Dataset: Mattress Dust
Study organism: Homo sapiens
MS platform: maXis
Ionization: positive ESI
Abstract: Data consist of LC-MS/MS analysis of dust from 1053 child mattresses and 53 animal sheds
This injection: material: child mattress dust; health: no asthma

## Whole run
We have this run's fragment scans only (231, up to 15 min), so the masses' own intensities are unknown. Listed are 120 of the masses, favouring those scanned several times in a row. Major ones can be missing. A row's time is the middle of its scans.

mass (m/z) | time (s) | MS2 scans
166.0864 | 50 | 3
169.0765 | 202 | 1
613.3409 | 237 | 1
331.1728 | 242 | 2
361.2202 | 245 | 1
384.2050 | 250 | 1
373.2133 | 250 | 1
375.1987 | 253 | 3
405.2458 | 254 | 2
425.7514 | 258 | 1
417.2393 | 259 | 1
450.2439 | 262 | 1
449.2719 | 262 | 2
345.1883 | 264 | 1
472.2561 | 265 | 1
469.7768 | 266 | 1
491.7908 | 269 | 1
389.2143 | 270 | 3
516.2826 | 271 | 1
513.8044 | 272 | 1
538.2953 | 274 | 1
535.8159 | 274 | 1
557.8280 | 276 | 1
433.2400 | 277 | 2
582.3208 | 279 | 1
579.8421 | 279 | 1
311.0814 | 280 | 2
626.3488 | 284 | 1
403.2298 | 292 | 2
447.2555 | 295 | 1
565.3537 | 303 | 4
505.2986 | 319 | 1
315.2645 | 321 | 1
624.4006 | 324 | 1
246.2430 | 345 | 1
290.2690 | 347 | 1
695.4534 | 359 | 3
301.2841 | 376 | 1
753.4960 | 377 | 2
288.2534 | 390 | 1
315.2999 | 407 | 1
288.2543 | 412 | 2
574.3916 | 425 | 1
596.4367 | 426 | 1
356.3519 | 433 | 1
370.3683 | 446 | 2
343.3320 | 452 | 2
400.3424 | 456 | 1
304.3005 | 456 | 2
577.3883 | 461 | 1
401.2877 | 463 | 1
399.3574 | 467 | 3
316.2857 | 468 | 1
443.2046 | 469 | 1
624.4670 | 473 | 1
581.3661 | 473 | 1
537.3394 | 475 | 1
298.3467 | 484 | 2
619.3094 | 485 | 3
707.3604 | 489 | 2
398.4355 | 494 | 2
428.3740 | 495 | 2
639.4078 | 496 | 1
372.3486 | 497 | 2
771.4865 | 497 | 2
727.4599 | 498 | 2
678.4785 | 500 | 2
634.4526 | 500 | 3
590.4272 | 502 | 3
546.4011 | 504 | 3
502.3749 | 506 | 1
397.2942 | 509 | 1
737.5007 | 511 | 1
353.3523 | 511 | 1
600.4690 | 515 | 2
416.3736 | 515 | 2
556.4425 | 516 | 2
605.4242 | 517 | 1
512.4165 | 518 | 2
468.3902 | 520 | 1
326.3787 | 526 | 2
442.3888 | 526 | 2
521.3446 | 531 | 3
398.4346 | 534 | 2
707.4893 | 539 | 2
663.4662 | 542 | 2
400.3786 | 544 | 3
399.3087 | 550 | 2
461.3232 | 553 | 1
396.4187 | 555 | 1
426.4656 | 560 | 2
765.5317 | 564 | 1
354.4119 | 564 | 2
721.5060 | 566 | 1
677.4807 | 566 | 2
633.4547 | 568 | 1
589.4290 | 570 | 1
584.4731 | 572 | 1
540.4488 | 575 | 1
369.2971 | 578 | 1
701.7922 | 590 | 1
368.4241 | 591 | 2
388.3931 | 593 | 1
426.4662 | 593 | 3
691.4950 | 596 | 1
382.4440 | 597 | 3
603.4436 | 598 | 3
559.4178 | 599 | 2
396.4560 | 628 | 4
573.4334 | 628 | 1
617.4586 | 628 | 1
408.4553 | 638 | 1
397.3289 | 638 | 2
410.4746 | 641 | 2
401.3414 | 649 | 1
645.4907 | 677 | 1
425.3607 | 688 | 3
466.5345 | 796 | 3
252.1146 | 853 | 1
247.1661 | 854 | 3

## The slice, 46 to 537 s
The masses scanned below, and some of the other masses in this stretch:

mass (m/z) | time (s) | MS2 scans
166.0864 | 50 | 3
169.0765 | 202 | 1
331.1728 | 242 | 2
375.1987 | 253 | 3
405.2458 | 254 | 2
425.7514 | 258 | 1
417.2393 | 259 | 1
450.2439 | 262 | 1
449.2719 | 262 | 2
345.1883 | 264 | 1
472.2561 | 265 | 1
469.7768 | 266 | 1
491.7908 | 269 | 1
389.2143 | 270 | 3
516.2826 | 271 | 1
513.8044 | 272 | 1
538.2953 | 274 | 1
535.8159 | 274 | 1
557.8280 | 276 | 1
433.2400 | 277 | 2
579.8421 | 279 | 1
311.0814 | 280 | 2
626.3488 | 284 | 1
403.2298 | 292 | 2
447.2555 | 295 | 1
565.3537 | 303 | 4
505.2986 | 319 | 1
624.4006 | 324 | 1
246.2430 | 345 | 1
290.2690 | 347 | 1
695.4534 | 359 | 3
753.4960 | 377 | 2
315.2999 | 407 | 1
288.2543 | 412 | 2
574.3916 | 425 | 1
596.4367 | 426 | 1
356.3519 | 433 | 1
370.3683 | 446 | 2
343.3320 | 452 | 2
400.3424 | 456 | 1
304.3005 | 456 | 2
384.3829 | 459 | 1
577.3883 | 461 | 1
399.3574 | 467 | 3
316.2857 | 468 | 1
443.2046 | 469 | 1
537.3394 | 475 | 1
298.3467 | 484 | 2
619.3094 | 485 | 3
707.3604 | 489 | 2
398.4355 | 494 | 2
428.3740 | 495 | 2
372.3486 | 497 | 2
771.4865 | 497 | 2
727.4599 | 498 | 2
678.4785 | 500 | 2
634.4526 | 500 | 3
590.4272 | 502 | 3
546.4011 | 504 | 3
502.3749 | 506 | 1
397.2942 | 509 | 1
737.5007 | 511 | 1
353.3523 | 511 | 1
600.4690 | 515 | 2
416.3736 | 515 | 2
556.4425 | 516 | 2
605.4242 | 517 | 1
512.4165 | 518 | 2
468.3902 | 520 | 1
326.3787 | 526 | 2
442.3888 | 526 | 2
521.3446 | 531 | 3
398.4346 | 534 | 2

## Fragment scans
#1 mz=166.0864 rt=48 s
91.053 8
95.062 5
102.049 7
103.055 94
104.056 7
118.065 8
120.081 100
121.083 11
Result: Mass differences fit CH2O2 to 120.081. Fragments: 120.081 C8H10N+, 103.055 C8H7+, 91.053 C7H7+. [M+H]+ of C9H11NO2; best candidate, uncertain: Phenylalanine, NC(Cc1ccccc1)C(=O)O. Estimated probability 0.66.
Ranked candidates for C9H11NO2 [M+H]+:
- Phenylalanine, NC(Cc1ccccc1)C(=O)O: 0.66
- something else: 0.34

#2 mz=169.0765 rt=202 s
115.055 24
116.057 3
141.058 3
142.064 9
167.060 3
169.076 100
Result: The precursor loses CHN (hydrogen cyanide) to 142.064. [M+H]+ of Norharman (C11H8N2); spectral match. c1ccc2c(c1)[nH]c1cnccc12 Alternative with the same formula: Carboline (c1ccc2c(c1)[nH]c1ncccc12).

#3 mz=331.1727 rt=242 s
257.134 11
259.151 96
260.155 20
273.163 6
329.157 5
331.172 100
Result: Ion C14H28NaO7+, likely [M+Na]+ of C14H28O7; structure open. This scan alone may not settle the call. Estimated probability 0.83.
Ranked candidates for C14H28O7 [M+Na]+:
- CCCOCCOCCOCCOCCOCCC(=O)O: 0.13
- 2-[2-[2-[2-(2-butoxyethoxy)ethoxy]ethoxy]ethoxy]acetic acid, CCCCOCCOCCOCCOCCOCC(=O)O: 0.09
- CC(CO)OCC(C)OCC(C)OCC(C)OCC(=O)O: 0.03
- something else: 0.75

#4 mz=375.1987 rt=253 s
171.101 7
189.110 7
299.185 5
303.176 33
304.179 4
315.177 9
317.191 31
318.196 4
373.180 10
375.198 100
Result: Fragment formulas: 317.191 C14H30NaO6+, 189.110 C9H17O4+, 171.101 C9H15O3+. Ion C16H32NaO8+, likely [M+Na]+ of C16H32O8; structure open. Estimated probability 0.93. Likely class: Carboxylic acids and derivatives.

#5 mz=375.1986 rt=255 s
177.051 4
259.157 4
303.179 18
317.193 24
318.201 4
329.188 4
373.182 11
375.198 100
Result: Ion C16H32NaO8+, likely [M+Na]+ of C16H32O8; structure open. Estimated probability 0.73.
Ranked candidates for C16H32O8 [M+Na]+:
- CCCCOCCOCCOCCOCCOCCOCC(=O)O: 0.20
- something else: 0.80

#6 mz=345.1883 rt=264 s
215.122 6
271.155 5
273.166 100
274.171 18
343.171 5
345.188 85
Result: Peaks explained: 273.166 C12H26NaO5+, 271.155 C14H23O5+. Ion C15H30NaO7+, likely [M+Na]+ of C15H30O7; structure open. Estimated probability 0.98.
Ranked candidates for C15H30O7 [M+Na]+:
- CC(O)COC(C)COC(C)COC(C)COCCC(=O)O: 0.22
- CC(O)COC(C)COC(C)COC(C)COC(C)C(=O)O (in silico): 0.12
- CCCCOCCOCCOCCOCCOCCC(=O)O: 0.07
- something else: 0.59

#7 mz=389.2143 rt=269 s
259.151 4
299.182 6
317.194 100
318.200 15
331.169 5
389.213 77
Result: Tentative composition C17H34NaO8+. This scan alone may not settle the call. Estimated probability 0.79.
Ranked candidates for C17H34O8 [M+Na]+:
- CCCCOCCOCCOCCOCCOCCOCCC(=O)O: 0.27
- something else: 0.73

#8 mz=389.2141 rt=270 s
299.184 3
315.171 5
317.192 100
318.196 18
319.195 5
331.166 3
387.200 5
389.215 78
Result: Tentative composition C17H34NaO8+. Estimated probability 0.80.
Ranked candidates for C17H34O8 [M+Na]+:
- CCCCOCCOCCOCCOCCOCCOCCC(=O)O: 0.37
- something else: 0.63

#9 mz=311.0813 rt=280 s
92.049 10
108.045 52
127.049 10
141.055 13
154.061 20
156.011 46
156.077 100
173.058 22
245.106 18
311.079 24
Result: Assigned product ions: 156.077 C6H10N3O2+, 156.011 C6H6NO2S+, 154.061 C6H8N3O2+, 108.045 C6H6NO+. [M+H]+ of C12H14N4O4S, probably Sulfadimethoxine, COc1cc(NS(=O)(=O)c2ccc(N)cc2)nc(OC)n1. Estimated probability 0.78.
Ranked candidates for C12H14N4O4S [M+H]+:
- Sulfadimethoxine, COc1cc(NS(=O)(=O)c2ccc(N)cc2)nc(OC)n1: 0.78
- sulphamoprine, COc1cc(OC)nc(NS(=O)(=O)c2ccc(N)cc2)n1: 0.09
- Sulfadoxine, COc1ncnc(NS(=O)(=O)c2ccc(N)cc2)c1OC: 0.05
- something else: 0.08

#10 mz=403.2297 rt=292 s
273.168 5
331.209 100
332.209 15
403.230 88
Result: Ion C18H36NaO8+, likely [M+Na]+ of C18H36O8; structure open. Estimated probability 0.85.

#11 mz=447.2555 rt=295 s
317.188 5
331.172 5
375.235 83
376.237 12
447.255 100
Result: Ion C20H40NaO9+, likely [M+Na]+ of C20H40O9; structure open. This scan alone may not settle the call. Estimated probability 0.90.
Ranked candidates for C20H40O9 [M+Na]+:
- CC(O)COC(C)COC(C)COC(C)COC(C)COC(C)COCC(=O)O (in silico): 0.12
- CC(CO)OCC(C)OCC(C)OCC(C)OCC(C)OCC(C)OCC(=O)O (in silico): 0.04
- something else: 0.84

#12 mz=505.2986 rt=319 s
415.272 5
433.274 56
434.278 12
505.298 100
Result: Ion C23H46NaO10+, likely [M+Na]+ of C23H46O10; structure open. Another ion of the same compound would help confirm this. Estimated probability 0.89.

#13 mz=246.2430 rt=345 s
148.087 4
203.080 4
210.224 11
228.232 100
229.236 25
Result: Mass differences fit H2O to 228.232. Ion C14H32NO2+, likely [M+H]+ of C14H31NO2; structure open. Estimated probability 0.83.

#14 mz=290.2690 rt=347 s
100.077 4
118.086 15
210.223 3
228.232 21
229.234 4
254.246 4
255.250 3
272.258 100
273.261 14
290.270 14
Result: Mass differences fit H2O to 272.258. Fragment formulas: 272.258 C16H34NO2+, 228.232 C14H30NO+. Tentative composition C16H36NO3+. Estimated probability 0.79.

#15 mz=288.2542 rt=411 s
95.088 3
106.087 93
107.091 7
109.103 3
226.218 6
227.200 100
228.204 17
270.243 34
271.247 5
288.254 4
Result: Mass differences fit H2O to 270.243. Assigned ions: 270.243 C16H32NO2+, 227.200 C14H27O2+, 106.087 C4H12NO2+. [M+H]+ of C16H33NO3; probably Lauryl diethanolamide, CCCCCCCCCCCC(=O)N(CCO)CCO or a near isomer. Estimated probability 0.85.

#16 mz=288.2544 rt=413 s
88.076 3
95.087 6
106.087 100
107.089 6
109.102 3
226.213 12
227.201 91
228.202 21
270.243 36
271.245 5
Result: Losses: H2O (water) to 270.243. Formula C16H33NO3, ion [M+H]+. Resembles Lauryl diethanolamide (CCCCCCCCCCCC(=O)N(CCO)CCO) but not peak for peak; possibly an isomer. Chain, branch and double-bond positions are not determined.

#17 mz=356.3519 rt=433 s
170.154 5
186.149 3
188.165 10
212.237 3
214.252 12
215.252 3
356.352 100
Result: Assigned ions: 214.252 C14H32N+, 212.237 C14H30N+, 188.165 C10H22NO2+, 186.149 C10H20NO2+, 170.154 C10H20NO+. The ion is C22H46NO2+. Estimated probability 0.93.

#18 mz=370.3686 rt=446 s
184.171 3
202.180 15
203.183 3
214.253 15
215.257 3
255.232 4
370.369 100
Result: Peaks explained: 255.232 C16H31O2+, 214.253 C14H32N+, 202.180 C11H24NO2+. [M]+ of C23H48NO2; probably 8-carboxyoctyl-dodecyl-dimethylazanium, CCCCCCCCCCCC[N+](C)(C)CCCCCCCCC(=O)O or a near isomer. Estimated probability 0.72.

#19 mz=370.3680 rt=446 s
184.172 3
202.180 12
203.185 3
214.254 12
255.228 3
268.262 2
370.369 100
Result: Peaks explained: 268.262 C17H34NO+, 214.254 C14H32N+, 202.180 C11H24NO2+. [M]+ of C23H48NO2; probably 8-carboxyoctyl-dodecyl-dimethylazanium, CCCCCCCCCCCC[N+](C)(C)CCCCCCCCC(=O)O or a near isomer. Estimated probability 0.72.

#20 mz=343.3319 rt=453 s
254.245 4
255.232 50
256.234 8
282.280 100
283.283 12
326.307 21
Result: Mass differences fit NH3 to 326.307. Assigned ions: 326.307 C20H40NO2+, 282.280 C18H36NO+, 255.232 C16H31O2+, 254.245 C16H32NO+. Ion C20H43N2O2+, likely [M+H]+ of C20H42N2O2; structure open. Estimated probability 0.97.

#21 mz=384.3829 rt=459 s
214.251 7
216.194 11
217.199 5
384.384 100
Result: Fragments: 216.194 C12H26NO2+, 214.251 C14H32N+. The ion is C24H50NO2+. Estimated probability 0.94.
Ranked candidates:
- dodecyl 12-aminododecanoate, CCCCCCCCCCCCOC(=O)CCCCCCCCCCCN as [M+H]+: 0.06
- 1-carboxynonyl-dodecyl-dimethylazanium, CCCCCCCCCCCC[N+](C)(C)C(CCCCCCCC)C(=O)O as [M]+: 0.04
- something else: 0.90

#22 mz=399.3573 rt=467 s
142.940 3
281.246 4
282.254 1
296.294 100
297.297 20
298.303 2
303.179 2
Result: Assigned ions: 296.294 C19H38NO+, 281.246 C18H33O2+. [M+H]+ of C23H46N2O3; probably pendecamaine, CCCCCCCCCCCCCCCC(=O)NCCC[N+](C)(C)CC(=O)[O-] or a near isomer. Estimated probability 0.80.

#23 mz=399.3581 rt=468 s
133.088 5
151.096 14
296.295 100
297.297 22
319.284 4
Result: [M+H]+ of C23H46N2O3; probably pendecamaine, CCCCCCCCCCCCCCCC(=O)NCCC[N+](C)(C)CC(=O)[O-] or a near isomer. This scan alone may not settle the call. Estimated probability 0.71.

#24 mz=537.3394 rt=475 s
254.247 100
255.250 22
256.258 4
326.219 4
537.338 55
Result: Tentative composition C28H50NaO8+. This scan alone may not settle the call. Much of the strong signal is not assigned to this ion.

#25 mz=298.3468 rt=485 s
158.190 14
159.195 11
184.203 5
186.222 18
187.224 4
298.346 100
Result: Peaks explained: 186.222 C12H28N+, 158.190 C10H24N+. The ion is C20H44N+. Estimated probability 1.00. Likely class: Organonitrogen compounds.

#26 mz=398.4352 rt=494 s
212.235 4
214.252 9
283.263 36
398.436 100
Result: Peaks explained: 214.252 C14H32N+, 212.235 C14H30N+. Tentative composition C26H56NO+.

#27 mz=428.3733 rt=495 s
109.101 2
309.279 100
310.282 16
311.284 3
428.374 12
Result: Tentatively CCCCCCCCC=CCCCCCCCC(=O)OCC[N+](C)(CCO)CCO or a related isomer (C25H50NO4, [M]+). Estimated probability 0.59.

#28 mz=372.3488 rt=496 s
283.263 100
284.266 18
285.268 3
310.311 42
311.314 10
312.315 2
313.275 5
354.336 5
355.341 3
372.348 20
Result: Fragments: 310.311 C20H40NO+, 283.263 C18H35O2+. Ion C22H46NO3+, likely [M+H]+ of C22H45NO3; structure open. Estimated probability 0.82.
Ranked candidates for C22H46NO3 [M]+:
- 2-hexadecanoyloxyethyl-(2-hydroxyethyl)-dimethylazanium, CCCCCCCCCCCCCCCC(=O)OCC[N+](C)(C)CCO: 0.11
- something else: 0.89

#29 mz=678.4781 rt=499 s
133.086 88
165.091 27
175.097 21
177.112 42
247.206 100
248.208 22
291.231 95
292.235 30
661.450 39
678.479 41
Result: Mass differences fit NH3 to 661.450. Fragments: 291.231 C19H31O2+, 247.206 C17H27O+, 177.112 C8H17O4+, 133.086 C6H13O3+. Tentatively CCCCCCCCCc1ccc(OCCOCCOCCOCCOCCOCCOCCOCCOCCOCCO)cc1 or a related isomer (C35H64O11, [M+NH4]+). Estimated probability 0.50.
Ranked candidates for C35H64O11 [M+NH4]+:
- CCCCCCCCCc1ccc(OCCOCCOCCOCCOCCOCCOCCOCCOCCOCCO)cc1: 0.27
- CCCCCCC(C)(C)c1ccc(OCCOCCOCCOCCOCCOCCOCCOCCOCCOCCO)cc1: 0.16
- CC(C)CC(C)CC(C)c1ccc(OCCOCCOCCOCCOCCOCCOCCOCCOCCOCCO)cc1: 0.04
- something else: 0.53

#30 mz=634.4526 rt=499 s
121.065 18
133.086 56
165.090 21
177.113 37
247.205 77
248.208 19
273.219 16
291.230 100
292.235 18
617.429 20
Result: Mass differences fit NH3 to 617.429. Peaks explained: 617.429 C33H61O10+, 291.230 C19H31O2+, 247.205 C17H27O+, 177.113 C8H17O4+, 165.090 C10H13O2+, 133.086 C6H13O3+. [M+NH4]+ of C33H60O10; best candidate, uncertain: Nonoxynol-9, CCCCCCCCCc1ccc(OCCOCCOCCOCCOCCOCCOCCOCCOCCO)cc1. Estimated probability 0.53.
Ranked candidates for C33H60O10 [M+NH4]+:
- Nonoxynol-9, CCCCCCCCCc1ccc(OCCOCCOCCOCCOCCOCCOCCOCCOCCO)cc1: 0.53
- CCC(C)CCC(CC)c1ccc(OCCOCCOCCOCCOCCOCCOCCOCCOCCO)cc1: 0.07
- CCC(C)CC(C)(CC)c1ccc(OCCOCCOCCOCCOCCOCCOCCOCCOCCO)cc1: 0.06
- CCCCCCC(C)(C)c1ccc(OCCOCCOCCOCCOCCOCCOCCOCCOCCO)cc1: 0.05
- something else: 0.29

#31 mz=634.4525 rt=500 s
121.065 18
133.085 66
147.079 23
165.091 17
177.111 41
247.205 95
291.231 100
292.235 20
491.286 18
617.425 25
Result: Mass differences fit NH3 to 617.425. Assigned product ions: 617.425 C33H61O10+, 291.231 C19H31O2+, 247.205 C17H27O+, 177.111 C8H17O4+, 147.079 C10H11O+, 133.085 C6H13O3+. [M+NH4]+ of C33H60O10; best candidate, uncertain: Nonoxynol-9, CCCCCCCCCc1ccc(OCCOCCOCCOCCOCCOCCOCCOCCOCCO)cc1. Estimated probability 0.53.
Ranked candidates for C33H60O10 [M+NH4]+:
- Nonoxynol-9, CCCCCCCCCc1ccc(OCCOCCOCCOCCOCCOCCOCCOCCOCCO)cc1: 0.53
- CCC(C)CCC(CC)c1ccc(OCCOCCOCCOCCOCCOCCOCCOCCOCCO)cc1: 0.07
- CCC(C)CC(C)(CC)c1ccc(OCCOCCOCCOCCOCCOCCOCCOCCOCCO)cc1: 0.06
- CCCCCCC(C)(C)c1ccc(OCCOCCOCCOCCOCCOCCOCCOCCOCCO)cc1: 0.05
- something else: 0.29

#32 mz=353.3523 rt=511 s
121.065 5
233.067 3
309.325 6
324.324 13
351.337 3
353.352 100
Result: Assigned ions: 324.324 C21H42NO+, 309.325 C20H41N2+, 121.065 C8H9O+. The ion is C22H45N2O+. Estimated probability 0.96.

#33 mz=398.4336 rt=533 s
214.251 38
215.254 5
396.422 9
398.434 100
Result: Ion C26H56NO+, likely [M]+ of C26H56NO; structure open. Estimated probability 0.91.
Ranked candidates for C26H56NO [M]+:
- dodecyl-(12-hydroxydodecyl)-dimethylazanium, CCCCCCCCCCCC[N+](C)(C)CCCCCCCCCCCCO: 0.49
- something else: 0.51

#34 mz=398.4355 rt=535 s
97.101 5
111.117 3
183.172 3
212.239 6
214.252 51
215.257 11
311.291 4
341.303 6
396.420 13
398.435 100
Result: Fragments: 214.252 C14H32N+, 212.239 C14H30N+. Ion C26H56NO+, likely [M]+ of C26H56NO; structure open. Estimated probability 0.87.
Ranked candidates for C26H56NO [M]+:
- dodecyl-(12-hydroxydodecyl)-dimethylazanium, CCCCCCCCCCCC[N+](C)(C)CCCCCCCCCCCCO: 0.49
- something else: 0.51

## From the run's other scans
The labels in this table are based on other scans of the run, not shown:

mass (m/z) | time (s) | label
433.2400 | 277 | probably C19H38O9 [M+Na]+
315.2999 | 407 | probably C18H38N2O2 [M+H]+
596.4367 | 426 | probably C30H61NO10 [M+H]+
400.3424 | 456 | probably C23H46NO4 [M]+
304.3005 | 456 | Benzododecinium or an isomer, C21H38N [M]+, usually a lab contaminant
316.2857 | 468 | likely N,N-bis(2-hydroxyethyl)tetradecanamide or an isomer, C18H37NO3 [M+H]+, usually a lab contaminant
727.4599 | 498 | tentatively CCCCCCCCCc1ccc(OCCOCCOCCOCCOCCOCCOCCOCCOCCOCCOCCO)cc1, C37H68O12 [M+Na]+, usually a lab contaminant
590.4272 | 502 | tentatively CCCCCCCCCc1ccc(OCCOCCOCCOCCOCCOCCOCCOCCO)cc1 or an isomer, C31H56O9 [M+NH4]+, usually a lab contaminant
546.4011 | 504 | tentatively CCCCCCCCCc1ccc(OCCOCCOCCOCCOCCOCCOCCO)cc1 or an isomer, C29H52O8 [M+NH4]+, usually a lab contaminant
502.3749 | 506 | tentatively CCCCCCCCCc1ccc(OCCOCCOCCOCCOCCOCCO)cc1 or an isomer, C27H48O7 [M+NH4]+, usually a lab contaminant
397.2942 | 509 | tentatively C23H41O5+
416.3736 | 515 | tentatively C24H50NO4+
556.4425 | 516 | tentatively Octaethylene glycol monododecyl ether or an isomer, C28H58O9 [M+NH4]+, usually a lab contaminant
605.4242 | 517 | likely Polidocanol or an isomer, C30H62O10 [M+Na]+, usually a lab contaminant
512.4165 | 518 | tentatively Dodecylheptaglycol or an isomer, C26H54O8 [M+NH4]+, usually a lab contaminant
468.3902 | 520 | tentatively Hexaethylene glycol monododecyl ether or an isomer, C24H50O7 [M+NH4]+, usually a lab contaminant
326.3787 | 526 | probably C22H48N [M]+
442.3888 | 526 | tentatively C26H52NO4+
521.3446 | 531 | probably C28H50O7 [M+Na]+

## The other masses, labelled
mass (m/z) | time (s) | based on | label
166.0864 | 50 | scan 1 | tentatively Phenylalanine, C9H11NO2 [M+H]+
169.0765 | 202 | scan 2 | putatively Norharman or an isomer, C11H8N2 [M+H]+
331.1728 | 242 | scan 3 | probably C14H28O7 [M+Na]+
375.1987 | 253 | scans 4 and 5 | probably C16H32O8 [M+Na]+
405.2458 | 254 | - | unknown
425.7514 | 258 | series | likely a PEG-type polymer or detergent, one of a series 44.026 Da apart in neutral mass
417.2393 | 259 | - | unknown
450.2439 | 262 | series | likely a PEG-type polymer or detergent, one of a series 44.026 Da apart in neutral mass
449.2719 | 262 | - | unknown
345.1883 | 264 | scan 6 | probably C15H30O7 [M+Na]+
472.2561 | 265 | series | likely a PEG-type polymer or detergent, one of a series 44.026 Da apart in neutral mass
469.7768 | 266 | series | likely a PEG-type polymer or detergent, one of a series 44.026 Da apart in neutral mass
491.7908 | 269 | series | likely a PEG-type polymer or detergent, one of a series 44.026 Da apart in neutral mass
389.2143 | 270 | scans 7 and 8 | tentatively C17H34NaO8+
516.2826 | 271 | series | likely a PEG-type polymer or detergent, one of a series 44.026 Da apart in neutral mass
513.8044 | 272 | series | likely a PEG-type polymer or detergent, one of a series 44.026 Da apart in neutral mass
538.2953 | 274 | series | likely a PEG-type polymer or detergent, one of a series 44.026 Da apart in neutral mass
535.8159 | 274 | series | likely a PEG-type polymer or detergent, one of a series 44.026 Da apart in neutral mass
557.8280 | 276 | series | likely a PEG-type polymer or detergent, one of a series 44.026 Da apart in neutral mass
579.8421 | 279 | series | likely a PEG-type polymer or detergent, one of a series 44.026 Da apart in neutral mass
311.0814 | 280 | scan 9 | likely Sulfadimethoxine, C12H14N4O4S [M+H]+, often an added standard
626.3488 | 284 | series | likely a PEG-type polymer or detergent, one of a series 44.026 Da apart in neutral mass
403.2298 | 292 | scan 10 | probably C18H36O8 [M+Na]+
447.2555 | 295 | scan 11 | probably C20H40O9 [M+Na]+
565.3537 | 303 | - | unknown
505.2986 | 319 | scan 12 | probably C23H46O10 [M+Na]+
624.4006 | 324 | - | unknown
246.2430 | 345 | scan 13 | probably C14H31NO2 [M+H]+
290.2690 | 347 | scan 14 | tentatively C16H36NO3+
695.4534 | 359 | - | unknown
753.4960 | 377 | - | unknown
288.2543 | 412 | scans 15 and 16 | likely Lauryl diethanolamide or an isomer, C16H33NO3 [M+H]+, usually a lab contaminant
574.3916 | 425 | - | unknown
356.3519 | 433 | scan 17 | C22H46NO2+
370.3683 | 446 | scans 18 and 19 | likely 8-carboxyoctyl-dodecyl-dimethylazanium or an isomer, C23H48NO2 [M]+
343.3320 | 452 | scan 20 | probably C20H42N2O2 [M+H]+
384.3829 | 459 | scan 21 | C24H50NO2+
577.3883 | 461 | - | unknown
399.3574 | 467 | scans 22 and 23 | likely pendecamaine or an isomer, C23H46N2O3 [M+H]+, usually a lab contaminant
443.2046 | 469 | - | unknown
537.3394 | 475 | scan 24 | tentatively C28H50NaO8+ (the spectrum may be mixed)
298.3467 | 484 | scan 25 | C20H44N+
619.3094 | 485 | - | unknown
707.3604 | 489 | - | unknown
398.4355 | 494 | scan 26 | tentatively C26H56NO+
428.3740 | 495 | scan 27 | tentatively CCCCCCCCC=CCCCCCCCC(=O)OCC[N+](C)(CCO)CCO or an isomer, C25H50NO4 [M]+, usually a lab contaminant
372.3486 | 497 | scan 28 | probably C22H45NO3 [M+H]+
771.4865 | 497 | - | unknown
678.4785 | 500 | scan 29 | tentatively CCCCCCCCCc1ccc(OCCOCCOCCOCCOCCOCCOCCOCCOCCOCCO)cc1 or an isomer, C35H64O11 [M+NH4]+, usually a lab contaminant
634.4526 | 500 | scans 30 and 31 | tentatively Nonoxynol-9, C33H60O10 [M+NH4]+, usually a lab contaminant
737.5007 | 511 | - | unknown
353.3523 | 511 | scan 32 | C22H45N2O+
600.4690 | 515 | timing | probably [M+NH4]+ of the molecule that gives 605.4242 (likely Polidocanol or an isomer), usually a lab contaminant
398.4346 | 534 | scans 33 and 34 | probably C26H56NO [M]+

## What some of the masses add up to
- At 517 s, 2 masses probably come from one molecule, likely Polidocanol or an isomer (C30H62O10), usually a lab contaminant: 605.4242 [M+Na]+ and 600.4690 [M+NH4]+.